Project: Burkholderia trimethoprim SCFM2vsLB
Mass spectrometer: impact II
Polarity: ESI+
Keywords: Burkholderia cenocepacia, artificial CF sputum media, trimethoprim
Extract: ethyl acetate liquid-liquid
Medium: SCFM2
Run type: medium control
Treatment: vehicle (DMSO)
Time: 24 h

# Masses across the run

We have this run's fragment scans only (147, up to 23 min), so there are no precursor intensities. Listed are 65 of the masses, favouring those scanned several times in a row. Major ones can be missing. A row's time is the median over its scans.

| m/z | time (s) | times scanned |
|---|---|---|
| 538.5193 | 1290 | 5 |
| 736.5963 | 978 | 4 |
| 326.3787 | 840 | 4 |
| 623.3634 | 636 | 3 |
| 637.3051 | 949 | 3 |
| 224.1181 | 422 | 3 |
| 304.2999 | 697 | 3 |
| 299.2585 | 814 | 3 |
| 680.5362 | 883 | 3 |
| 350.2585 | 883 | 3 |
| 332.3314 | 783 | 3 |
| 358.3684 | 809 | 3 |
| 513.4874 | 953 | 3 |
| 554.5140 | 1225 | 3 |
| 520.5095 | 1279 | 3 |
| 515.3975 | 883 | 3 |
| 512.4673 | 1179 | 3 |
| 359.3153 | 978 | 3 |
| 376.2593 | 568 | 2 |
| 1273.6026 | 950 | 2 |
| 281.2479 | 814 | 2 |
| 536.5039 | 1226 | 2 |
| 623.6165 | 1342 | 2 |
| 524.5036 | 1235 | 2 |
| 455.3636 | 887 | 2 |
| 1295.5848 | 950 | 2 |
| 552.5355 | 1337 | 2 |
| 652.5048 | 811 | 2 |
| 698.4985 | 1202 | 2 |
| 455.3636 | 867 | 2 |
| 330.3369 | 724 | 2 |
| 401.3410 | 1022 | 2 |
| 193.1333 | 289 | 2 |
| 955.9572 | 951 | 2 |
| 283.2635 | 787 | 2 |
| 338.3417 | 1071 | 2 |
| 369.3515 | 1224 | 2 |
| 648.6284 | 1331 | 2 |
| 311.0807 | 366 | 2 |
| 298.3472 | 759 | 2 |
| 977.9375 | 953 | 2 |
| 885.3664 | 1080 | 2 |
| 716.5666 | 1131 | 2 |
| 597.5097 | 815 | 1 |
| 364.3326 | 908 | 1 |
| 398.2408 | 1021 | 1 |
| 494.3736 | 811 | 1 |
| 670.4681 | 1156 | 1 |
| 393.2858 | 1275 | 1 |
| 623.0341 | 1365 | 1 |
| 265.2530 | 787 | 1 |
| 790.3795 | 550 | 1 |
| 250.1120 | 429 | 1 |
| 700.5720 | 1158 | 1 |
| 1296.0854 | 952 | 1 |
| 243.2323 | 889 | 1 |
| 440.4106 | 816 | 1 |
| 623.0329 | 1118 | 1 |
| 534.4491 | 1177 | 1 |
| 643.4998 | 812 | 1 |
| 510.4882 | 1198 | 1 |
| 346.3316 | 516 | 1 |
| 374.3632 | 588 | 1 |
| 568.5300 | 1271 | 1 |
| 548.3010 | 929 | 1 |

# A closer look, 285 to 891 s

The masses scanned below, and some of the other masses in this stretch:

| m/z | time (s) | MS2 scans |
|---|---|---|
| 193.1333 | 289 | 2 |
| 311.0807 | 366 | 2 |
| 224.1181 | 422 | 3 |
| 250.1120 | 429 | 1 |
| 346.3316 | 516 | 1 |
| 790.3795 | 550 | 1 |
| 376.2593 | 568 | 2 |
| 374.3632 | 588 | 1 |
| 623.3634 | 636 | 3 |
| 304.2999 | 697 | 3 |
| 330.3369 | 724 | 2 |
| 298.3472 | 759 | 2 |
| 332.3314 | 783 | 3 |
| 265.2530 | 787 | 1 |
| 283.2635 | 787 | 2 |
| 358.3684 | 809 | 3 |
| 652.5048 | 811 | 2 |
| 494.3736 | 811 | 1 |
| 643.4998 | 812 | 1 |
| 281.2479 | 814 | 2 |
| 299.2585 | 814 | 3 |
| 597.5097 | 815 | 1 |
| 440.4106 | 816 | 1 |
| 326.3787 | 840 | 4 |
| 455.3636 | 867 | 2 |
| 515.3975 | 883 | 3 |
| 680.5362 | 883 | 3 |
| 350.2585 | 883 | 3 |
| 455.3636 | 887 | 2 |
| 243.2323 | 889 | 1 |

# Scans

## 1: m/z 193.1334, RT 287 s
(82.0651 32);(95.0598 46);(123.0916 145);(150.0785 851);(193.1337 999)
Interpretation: Likely formula C11H16N2O ([M+H]+, ion C11H17N2O+). Estimated probability 0.74.
Peak assignments: 193.1337 precursor | 123.0916 C7H11N2+ | 95.0598 C5H7N2+
Possible structures for C11H16N2O [M+H]+ (probability): Le-pyrrolopyrazine B, CC(C)Cc1ncc2n(c1=O)CCC2: 0.22 | Le-pyrrolopyrazine C, CCC(C)c1ncc2n(c1=O)CCC2: 0.08 | something else: 0.70

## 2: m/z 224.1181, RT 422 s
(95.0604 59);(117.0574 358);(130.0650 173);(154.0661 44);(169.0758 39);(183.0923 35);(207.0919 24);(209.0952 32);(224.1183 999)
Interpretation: The ion is C14H14N3+. Estimated probability 1.00. Class: Indoles and derivatives.
Peak assignments: 224.1183 precursor | 207.0919 C14H11N2+ | 183.0923 C12H11N2+ | 169.0758 C11H9N2+ | 154.0661 C11H8N+ | 130.0650 C9H8N+ | 95.0604 C5H7N2+

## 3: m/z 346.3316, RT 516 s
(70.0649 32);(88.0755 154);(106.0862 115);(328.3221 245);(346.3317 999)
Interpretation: The ion is C20H44NO3+. Estimated probability 0.97.
Peak assignments: 346.3317 precursor | 328.3221 C20H42NO2+ | 106.0862 C4H12NO2+ | 88.0755 C4H10NO+ | 70.0649 C4H8N+

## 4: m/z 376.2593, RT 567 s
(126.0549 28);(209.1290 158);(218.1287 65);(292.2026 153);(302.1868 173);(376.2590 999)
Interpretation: Tentatively CC(C)(C)C(=O)Nc1cc(NC(=O)C(C)(C)C)cc(NC(=O)C(C)(C)C)c1 (C21H33N3O3, [M+H]+). Estimated probability 0.68.
Peak assignments: 376.2590 precursor | 302.1868 C17H24N3O2+ | 218.1287 C12H16N3O+ | 209.1290 C11H17N2O2+ | 126.0549 C6H8NO2+
Possible structures for C21H33N3O3 [M+H]+ (probability): CC(C)(C)C(=O)Nc1cc(NC(=O)C(C)(C)C)cc(NC(=O)C(C)(C)C)c1: 0.68 | N-[3,5-bis(2-methylbutanoylamino)phenyl]-2-methylbutanamide, CCC(C)C(=O)Nc1cc(NC(=O)C(C)CC)cc(NC(=O)C(C)CC)c1: 0.06 | N-[3,5-bis(3-methylbutanoylamino)phenyl]-3-methylbutanamide, CC(C)CC(=O)Nc1cc(NC(=O)CC(C)C)cc(NC(=O)CC(C)C)c1: 0.03 | something else: 0.23

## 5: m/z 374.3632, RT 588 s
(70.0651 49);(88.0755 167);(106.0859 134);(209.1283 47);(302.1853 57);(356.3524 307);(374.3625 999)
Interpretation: Likely formula C22H47NO3 ([M+H]+, ion C22H48NO3+). Estimated probability 0.89. Class: Organonitrogen compounds.
Peak assignments: 374.3625 precursor | 356.3524 C22H46NO2+ | 106.0859 C4H12NO2+ | 88.0755 C4H10NO+ | 70.0651 C4H8N+

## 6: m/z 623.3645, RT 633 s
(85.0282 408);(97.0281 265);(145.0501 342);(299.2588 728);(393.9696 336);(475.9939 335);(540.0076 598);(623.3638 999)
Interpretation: Tentative composition C30H55O13+.
Peak assignments: 623.3638 precursor | 299.2588 C18H35O3+ | 145.0501 C6H9O4+ | 97.0281 C5H5O2+ | 85.0282 C4H5O2+

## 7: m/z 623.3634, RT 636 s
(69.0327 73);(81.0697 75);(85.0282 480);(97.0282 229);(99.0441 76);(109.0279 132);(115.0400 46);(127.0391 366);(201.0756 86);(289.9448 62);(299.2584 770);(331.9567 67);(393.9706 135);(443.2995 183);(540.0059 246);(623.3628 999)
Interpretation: Tentative composition C30H55O13+.
Peak assignments: 623.3628 precursor | 443.2995 C24H43O7+ | 299.2584 C18H35O3+ | 201.0756 C9H13O5+ | 127.0391 C6H7O3+ | 115.0400 C5H7O3+ | 109.0279 C6H5O2+ | 99.0441 C5H7O2+ | 97.0282 C5H5O2+ | 85.0282 C4H5O2+ | 81.0697 C6H9+ | 69.0327 C4H5O+

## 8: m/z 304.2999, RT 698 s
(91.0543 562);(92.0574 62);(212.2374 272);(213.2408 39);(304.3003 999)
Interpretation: [M]+ of C21H38N: Benzododecinium, CCCCCCCCCCCC[N+](C)(C)Cc1ccccc1, or an isomer much like it. Estimated probability 0.96. Class: Benzene and substituted derivatives.
Peak assignments: 304.3003 precursor | 212.2374 C14H30N+ | 91.0543 C7H7+

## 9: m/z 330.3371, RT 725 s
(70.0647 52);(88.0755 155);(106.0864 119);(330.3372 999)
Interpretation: The ion is C20H44NO2+. Estimated probability 1.00.
Peak assignments: 330.3372 precursor | 106.0864 C4H12NO2+ | 88.0755 C4H10NO+ | 70.0647 C4H8N+

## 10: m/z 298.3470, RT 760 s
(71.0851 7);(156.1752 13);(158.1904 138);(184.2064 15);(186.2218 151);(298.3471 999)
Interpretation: The ion is C20H44N+. Estimated probability 1.00. Class: Organonitrogen compounds.
Peak assignments: 298.3471 precursor | 186.2218 C12H28N+ | 184.2064 C12H26N+ | 158.1904 C10H24N+ | 156.1752 C10H22N+ | 71.0851 C5H11+

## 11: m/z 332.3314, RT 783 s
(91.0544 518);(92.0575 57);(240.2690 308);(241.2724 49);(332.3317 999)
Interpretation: [M]+ of C23H42N: Benzyl-dimethyl-tetradecylammonium, CCCCCCCCCCCCCC[N+](C)(C)Cc1ccccc1, or an isomer much like it. Estimated probability 0.96. Class: Benzene and substituted derivatives.
Peak assignments: 332.3317 precursor | 240.2690 C16H34N+ | 91.0544 C7H7+

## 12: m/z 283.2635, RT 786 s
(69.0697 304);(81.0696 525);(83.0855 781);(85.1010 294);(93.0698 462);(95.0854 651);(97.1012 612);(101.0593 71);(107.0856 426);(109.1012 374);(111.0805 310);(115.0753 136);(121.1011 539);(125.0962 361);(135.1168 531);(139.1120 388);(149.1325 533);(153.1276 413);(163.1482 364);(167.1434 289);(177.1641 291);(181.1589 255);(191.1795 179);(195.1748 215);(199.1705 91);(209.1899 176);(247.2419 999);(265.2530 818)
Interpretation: The ion is C18H35O2+. Estimated probability 1.00.
Peak assignments: 265.2530 C18H33O+ | 247.2419 C18H31+ | 209.1899 C14H25O+ | 199.1705 C12H23O2+ | 195.1748 C13H23O+ | 181.1589 C12H21O+ | 167.1434 C11H19O+ | 153.1276 C10H17O+ | 149.1325 C11H17+ | 139.1120 C9H15O+ | 135.1168 C10H15+ | 125.0962 C8H13O+ | 121.1011 C9H13+ | 115.0753 C6H11O2+ | 111.0805 C7H11O+ | 109.1012 C8H13+ | 107.0856 C8H11+ | 101.0593 C5H9O2+ | 97.1012 C7H13+ | 95.0854 C7H11+ | 93.0698 C7H9+ | 85.1010 C6H13+ | 83.0855 C6H11+ | 81.0696 C6H9+ | 69.0697 C5H9+

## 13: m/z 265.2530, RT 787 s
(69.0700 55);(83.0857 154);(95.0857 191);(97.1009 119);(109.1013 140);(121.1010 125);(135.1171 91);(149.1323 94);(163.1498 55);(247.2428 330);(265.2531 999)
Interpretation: The ion is C18H33O+. Estimated probability 1.00. Class: Fatty Acyls.
Peak assignments: 265.2531 precursor | 247.2428 C18H31+ | 163.1498 C12H19+ | 149.1323 C11H17+ | 135.1171 C10H15+ | 121.1010 C9H13+ | 109.1013 C8H13+ | 97.1009 C7H13+ | 95.0857 C7H11+ | 83.0857 C6H11+ | 69.0700 C5H9+

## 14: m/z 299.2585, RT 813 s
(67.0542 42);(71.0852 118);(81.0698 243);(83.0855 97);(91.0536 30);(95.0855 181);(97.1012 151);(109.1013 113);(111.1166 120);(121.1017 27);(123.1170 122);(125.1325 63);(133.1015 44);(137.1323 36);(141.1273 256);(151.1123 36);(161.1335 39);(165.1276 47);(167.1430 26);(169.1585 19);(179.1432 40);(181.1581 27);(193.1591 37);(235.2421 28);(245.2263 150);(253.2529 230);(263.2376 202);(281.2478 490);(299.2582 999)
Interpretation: The ion is C18H35O3+. Estimated probability 1.00.
Peak assignments: 299.2582 precursor | 281.2478 C18H33O2+ | 263.2376 C18H31O+ | 253.2529 C17H33O+ | 245.2263 C18H29+ | 235.2421 C17H31+ | 181.1581 C12H21O+ | 167.1430 C11H19O+ | 161.1335 C12H17+ | 151.1123 C10H15O+ | 141.1273 C9H17O+ | 137.1323 C10H17+ | 133.1015 C10H13+ | 125.1325 C9H17+ | 123.1170 C9H15+ | 121.1017 C9H13+ | 111.1166 C8H15+ | 109.1013 C8H13+ | 97.1012 C7H13+ | 95.0855 C7H11+ | 91.0536 C7H7+ | 83.0855 C6H11+ | 81.0698 C6H9+ | 71.0852 C5H11+ | 67.0542 C5H7+

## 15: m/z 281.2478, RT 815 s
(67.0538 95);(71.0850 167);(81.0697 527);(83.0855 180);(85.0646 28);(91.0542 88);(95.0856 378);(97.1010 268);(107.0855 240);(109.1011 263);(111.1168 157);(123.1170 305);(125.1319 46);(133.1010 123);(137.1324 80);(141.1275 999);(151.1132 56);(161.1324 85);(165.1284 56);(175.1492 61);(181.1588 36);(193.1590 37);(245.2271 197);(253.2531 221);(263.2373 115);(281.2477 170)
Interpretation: The ion is C18H33O2+. Estimated probability 1.00.
Peak assignments: 281.2477 precursor | 263.2373 C18H31O+ | 253.2531 C17H33O+ | 245.2271 C18H29+ | 165.1284 C11H17O+ | 151.1132 C10H15O+ | 141.1275 C9H17O+ | 137.1324 C10H17+ | 133.1010 C10H13+ | 125.1319 C9H17+ | 123.1170 C9H15+ | 111.1168 C8H15+ | 109.1011 C8H13+ | 107.0855 C8H11+ | 97.1010 C7H13+ | 95.0856 C7H11+ | 91.0542 C7H7+ | 83.0855 C6H11+ | 81.0697 C6H9+ | 71.0850 C5H11+ | 67.0538 C5H7+

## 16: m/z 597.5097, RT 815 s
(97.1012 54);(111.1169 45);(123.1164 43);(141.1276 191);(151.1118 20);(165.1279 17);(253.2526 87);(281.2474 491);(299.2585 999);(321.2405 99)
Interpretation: The ion is C36H69O6+. Estimated probability 1.00. Class: Fatty Acyls.
Peak assignments: 321.2405 C20H33O3+ | 299.2585 C18H35O3+ | 281.2474 C18H33O2+ | 253.2526 C17H33O+ | 141.1276 C9H17O+ | 123.1164 C9H15+ | 111.1169 C8H15+ | 97.1012 C7H13+

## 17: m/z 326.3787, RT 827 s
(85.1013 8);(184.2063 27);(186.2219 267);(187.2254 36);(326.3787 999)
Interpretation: [M]+ of C22H48N: Didecyl-dimethylammonium, CCCCCCCCCC[N+](C)(C)CCCCCCCCCC, or an isomer much like it. Estimated probability 0.96. Class: Organonitrogen compounds.
Peak assignments: 326.3787 precursor | 186.2219 C12H28N+ | 184.2063 C12H26N+

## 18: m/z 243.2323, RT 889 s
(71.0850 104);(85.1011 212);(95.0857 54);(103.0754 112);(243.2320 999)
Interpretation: Likely formula C15H30O2 ([M+H]+, ion C15H31O2+). Estimated probability 0.91. Class: Fatty Acyls.
Peak assignments: 243.2320 precursor | 103.0754 C5H11O2+ | 95.0857 C7H11+ | 85.1011 C6H13+ | 71.0850 C5H11+
Possible structures for C15H30O2 [M+H]+ (probability): decyl pentanoate, CCCCCCCCCCOC(=O)CCCC: 0.11 | Methyl 2,4,8-trimethylundecanoate, CCCC(C)CCCC(C)CC(C)C(=O)OC: 0.04 | 3,7-dimethyloctyl 2-methylbutanoate, CCC(C)C(=O)OCCC(C)CCCC(C)C: 0.03 | something else: 0.82

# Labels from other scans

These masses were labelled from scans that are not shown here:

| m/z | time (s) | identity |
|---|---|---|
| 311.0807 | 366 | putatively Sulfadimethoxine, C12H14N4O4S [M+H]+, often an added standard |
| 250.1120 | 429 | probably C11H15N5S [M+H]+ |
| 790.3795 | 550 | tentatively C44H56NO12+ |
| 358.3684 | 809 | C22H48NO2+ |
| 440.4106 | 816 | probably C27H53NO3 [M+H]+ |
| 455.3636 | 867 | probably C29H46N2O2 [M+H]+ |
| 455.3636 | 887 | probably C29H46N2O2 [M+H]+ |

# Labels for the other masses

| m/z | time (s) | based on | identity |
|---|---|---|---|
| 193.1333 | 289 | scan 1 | probably C11H16N2O [M+H]+ |
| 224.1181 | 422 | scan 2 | C14H14N3+ |
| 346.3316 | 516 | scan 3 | C20H44NO3+ |
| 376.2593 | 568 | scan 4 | tentatively CC(C)(C)C(=O)Nc1cc(NC(=O)C(C)(C)C)cc(NC(=O)C(C)(C)C)c1, C21H33N3O3 [M+H]+, usually a lab contaminant |
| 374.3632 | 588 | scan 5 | probably C22H47NO3 [M+H]+ |
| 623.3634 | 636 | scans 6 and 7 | tentatively C30H55O13+ |
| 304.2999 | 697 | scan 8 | Benzododecinium or an isomer, C21H38N [M]+, usually a lab contaminant |
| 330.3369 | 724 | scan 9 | C20H44NO2+ |
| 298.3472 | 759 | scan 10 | C20H44N+ |
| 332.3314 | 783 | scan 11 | Benzyl-dimethyl-tetradecylammonium or an isomer, C23H42N [M]+, usually a lab contaminant |
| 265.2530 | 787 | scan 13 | C18H33O+ |
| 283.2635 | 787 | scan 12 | C18H35O2+ |
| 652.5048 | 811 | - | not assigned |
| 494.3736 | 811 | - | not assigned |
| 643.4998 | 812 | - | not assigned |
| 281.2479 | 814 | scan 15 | C18H33O2+ |
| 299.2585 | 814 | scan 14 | C18H35O3+ |
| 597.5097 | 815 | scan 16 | C36H69O6+ |
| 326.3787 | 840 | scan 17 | Didecyl-dimethylammonium or an isomer, C22H48N [M]+, usually a lab contaminant |
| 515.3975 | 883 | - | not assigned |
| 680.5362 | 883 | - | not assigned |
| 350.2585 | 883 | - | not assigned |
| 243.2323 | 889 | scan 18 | probably C15H30O2 [M+H]+ |